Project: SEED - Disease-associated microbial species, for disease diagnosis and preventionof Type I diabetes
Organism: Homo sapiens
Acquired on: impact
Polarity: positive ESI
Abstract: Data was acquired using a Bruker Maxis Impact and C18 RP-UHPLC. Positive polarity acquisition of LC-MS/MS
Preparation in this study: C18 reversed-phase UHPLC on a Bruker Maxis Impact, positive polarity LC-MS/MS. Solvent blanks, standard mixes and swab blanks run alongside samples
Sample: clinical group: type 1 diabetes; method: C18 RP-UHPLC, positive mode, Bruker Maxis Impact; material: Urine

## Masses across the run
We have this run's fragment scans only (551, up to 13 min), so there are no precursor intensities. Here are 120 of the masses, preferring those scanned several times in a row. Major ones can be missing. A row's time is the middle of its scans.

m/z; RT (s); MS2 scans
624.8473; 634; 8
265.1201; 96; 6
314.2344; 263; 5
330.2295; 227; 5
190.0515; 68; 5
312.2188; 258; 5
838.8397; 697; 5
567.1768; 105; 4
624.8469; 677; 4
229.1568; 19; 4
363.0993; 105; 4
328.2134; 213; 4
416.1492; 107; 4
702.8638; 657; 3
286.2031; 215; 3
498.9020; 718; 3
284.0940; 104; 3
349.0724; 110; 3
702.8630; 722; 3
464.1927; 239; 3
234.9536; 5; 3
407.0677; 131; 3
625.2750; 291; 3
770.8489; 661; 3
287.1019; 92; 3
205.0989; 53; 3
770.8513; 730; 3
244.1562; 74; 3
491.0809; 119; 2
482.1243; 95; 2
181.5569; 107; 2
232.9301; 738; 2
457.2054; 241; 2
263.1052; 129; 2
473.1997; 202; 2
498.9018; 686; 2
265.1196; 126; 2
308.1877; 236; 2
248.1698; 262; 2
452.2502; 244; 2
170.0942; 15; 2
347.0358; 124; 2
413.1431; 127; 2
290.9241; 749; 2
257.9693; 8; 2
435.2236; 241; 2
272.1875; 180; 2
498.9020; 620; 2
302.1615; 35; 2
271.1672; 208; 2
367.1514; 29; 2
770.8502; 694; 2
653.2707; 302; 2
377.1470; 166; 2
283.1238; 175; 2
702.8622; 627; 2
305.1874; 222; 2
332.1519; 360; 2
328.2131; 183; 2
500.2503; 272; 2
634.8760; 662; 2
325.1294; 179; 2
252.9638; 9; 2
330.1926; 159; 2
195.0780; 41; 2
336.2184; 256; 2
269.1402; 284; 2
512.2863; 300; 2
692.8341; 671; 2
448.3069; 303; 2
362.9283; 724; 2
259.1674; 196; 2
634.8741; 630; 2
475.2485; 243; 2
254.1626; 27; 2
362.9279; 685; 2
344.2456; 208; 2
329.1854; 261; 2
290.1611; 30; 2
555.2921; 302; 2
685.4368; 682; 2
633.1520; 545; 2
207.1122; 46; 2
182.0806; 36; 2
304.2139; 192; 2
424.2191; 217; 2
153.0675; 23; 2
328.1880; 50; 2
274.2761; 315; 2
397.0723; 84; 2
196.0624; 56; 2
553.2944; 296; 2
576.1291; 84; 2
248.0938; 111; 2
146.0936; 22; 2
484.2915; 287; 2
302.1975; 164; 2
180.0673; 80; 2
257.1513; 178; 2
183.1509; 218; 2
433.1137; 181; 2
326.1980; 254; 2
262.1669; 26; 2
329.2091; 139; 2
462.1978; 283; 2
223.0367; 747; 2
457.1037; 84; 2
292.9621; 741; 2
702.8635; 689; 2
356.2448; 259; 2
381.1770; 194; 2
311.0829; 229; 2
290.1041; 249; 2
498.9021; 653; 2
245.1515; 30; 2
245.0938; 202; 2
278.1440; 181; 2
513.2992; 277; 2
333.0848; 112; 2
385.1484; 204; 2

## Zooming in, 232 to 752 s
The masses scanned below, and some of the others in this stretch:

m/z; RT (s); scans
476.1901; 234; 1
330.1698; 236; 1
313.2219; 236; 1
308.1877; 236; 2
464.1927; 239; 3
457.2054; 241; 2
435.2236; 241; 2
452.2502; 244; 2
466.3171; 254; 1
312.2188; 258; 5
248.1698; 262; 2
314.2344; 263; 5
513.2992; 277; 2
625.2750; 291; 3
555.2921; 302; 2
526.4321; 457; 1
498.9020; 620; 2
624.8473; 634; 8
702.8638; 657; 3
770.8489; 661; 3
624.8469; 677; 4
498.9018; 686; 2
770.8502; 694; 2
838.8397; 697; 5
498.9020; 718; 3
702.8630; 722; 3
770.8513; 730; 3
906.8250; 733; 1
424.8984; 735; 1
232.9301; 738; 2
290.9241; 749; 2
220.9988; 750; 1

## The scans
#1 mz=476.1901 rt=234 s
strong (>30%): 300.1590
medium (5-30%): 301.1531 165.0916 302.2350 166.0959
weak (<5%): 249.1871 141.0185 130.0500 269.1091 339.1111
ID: Best ion formula, uncertain: C22H31NNaO9+. Another ion of the same compound would help confirm this.
Peak assignments:
301.1531 = C11H25O9+
300.1590 = C16H23NNaO3+
249.1871 = C16H25O2+
165.0916 = C10H13O2+
141.0185 = C6H5O4+

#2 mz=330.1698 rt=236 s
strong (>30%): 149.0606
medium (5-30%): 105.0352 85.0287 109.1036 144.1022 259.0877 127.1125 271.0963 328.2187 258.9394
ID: A weak lead: CAR 10:4, C17H25NO4, [M+Na]+. Another ion of the same compound would help confirm this.
Peak assignments:
271.0963 = C14H16NaO4+
149.0606 = C9H9O2+
144.1022 = C7H14NO2+
127.1125 = C8H15O+
105.0352 = C7H5O+
85.0287 = C4H5O2+

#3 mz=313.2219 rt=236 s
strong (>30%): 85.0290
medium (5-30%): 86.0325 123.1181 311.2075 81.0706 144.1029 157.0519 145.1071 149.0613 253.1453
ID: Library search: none. Formula: undetermined. Fragments with one fitting formula: 123.1181 C9H15+, 85.0290 C4H5O2+, 81.0706 C6H9+.

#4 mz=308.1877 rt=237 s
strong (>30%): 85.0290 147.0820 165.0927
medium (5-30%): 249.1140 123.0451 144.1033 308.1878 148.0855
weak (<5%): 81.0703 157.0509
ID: Comes out with scan 2, and the two masses fit one molecule, C17H25NO4, as [M+Na]+ there and [M+H]+ here. That would make the ion C17H26NO4+.
Peak assignments:
308.1878 = C17H26NO4+ (precursor)
249.1140 = C14H17O4+
165.0927 = C10H13O2+
147.0820 = C10H11O+
144.1033 = C7H14NO2+
123.0451 = C7H7O2+
85.0290 = C4H5O2+
Possible structures for C17H25NO4 [M+H]+ (probability):
CC(C)c1ccc(C(=O)OC(CC(=O)[O-])C[N+](C)(C)C)cc1 (in silico), p=13%
CCCc1ccc(C(=O)OC(CC(=O)[O-])C[N+](C)(C)C)cc1 (in silico), p=4%
none of these, p=83%

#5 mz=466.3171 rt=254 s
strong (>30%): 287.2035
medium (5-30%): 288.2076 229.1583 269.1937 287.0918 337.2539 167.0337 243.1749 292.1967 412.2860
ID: [M+H]+ of C26H43NO6; a weak lead is glycocholic acid, CC(CCC(=O)NCC(=O)O)C1CCC2C3C(O)CC4CC(O)CCC4(C)C3CC(O)C12C or something close to it. A better scan would help confirm this.
Peak assignments:
412.2860 = C26H38NO3+
337.2539 = C24H33O+
287.2035 = C19H27O2+
243.1749 = C17H23O+
Possible structures for C26H43NO6 [M+H]+ (probability):
glycocholic acid, CC(CCC(=O)NCC(=O)O)C1CCC2C3C(O)CC4CC(O)CCC4(C)C3CC(O)C12C, p=7%
CC(CCC(=O)NCC(=O)O)C1CCC2C3(O)CCC4CC(O)CCC4(C)C3CC(O)C12C, p=3%
none of these, p=90%

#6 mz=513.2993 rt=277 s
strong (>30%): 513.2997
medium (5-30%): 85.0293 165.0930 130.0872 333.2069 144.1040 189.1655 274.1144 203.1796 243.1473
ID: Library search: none. Formula: undetermined. Fragments with one fitting formula: 144.1040 C7H14NO2+, 85.0293 C4H5O2+.

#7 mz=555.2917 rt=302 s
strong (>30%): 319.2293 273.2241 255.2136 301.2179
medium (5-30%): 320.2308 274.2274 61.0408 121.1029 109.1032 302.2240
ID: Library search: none. Formula: undetermined. Fragments with one fitting formula: 121.1029 C9H13+, 109.1032 C8H13+.

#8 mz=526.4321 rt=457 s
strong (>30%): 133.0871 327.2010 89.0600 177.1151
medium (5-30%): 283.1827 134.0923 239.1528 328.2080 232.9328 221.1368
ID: Best ion formula, uncertain: C27H60NO8+. The call may need more than this one scan.

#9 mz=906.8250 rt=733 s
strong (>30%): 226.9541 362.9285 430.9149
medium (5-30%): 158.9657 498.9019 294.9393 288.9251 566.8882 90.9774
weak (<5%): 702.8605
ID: Likely salt cluster ion.

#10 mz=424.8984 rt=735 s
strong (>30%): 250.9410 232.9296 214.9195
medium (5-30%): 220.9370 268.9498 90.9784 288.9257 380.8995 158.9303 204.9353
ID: Likely inorganic or metal-containing ion.

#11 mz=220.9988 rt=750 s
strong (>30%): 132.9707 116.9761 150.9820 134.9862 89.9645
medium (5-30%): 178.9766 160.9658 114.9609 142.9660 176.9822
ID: Likely inorganic or metal-containing ion.

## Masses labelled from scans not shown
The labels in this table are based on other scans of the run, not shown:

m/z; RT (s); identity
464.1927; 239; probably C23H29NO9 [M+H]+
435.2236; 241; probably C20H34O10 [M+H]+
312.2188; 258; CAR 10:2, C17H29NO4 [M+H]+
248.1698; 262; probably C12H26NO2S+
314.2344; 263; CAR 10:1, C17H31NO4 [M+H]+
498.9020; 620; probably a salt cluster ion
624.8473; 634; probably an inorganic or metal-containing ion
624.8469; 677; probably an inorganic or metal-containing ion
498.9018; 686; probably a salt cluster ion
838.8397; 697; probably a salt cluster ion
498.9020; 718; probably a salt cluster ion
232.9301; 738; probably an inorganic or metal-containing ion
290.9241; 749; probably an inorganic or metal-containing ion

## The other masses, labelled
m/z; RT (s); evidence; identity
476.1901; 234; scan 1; tentatively C22H31NNaO9+
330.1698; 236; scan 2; tentatively CAR 10:4, C17H25NO4 [M+Na]+
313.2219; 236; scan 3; unassigned
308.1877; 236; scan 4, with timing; probably [M+H]+ of the molecule that gives 330.1698 (tentatively CAR 10:4)
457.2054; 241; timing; probably [M+Na]+ of the molecule that gives 435.2236 (C20H34O10)
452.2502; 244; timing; probably [M+NH4]+ of the molecule that gives 435.2236 (C20H34O10)
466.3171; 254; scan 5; tentatively glycocholic acid or an isomer, C26H43NO6 [M+H]+
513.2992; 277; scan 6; unassigned
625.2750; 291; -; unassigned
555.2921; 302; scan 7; unassigned
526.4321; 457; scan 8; tentatively C27H60NO8+
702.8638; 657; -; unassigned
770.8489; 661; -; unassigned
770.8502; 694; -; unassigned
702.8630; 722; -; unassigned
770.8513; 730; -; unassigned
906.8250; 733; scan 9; probably a salt cluster ion
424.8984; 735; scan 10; probably an inorganic or metal-containing ion
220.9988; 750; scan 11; probably an inorganic or metal-containing ion

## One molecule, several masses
- At 236 s, 2 masses probably come from one molecule, tentatively CAR 10:4 (C17H25NO4): 330.1698 [M+Na]+ and 308.1877 [M+H]+.
- At 241 s, 3 masses probably come from one molecule, C20H34O10: 435.2236 [M+H]+, 457.2054 [M+Na]+ and 452.2502 [M+NH4]+.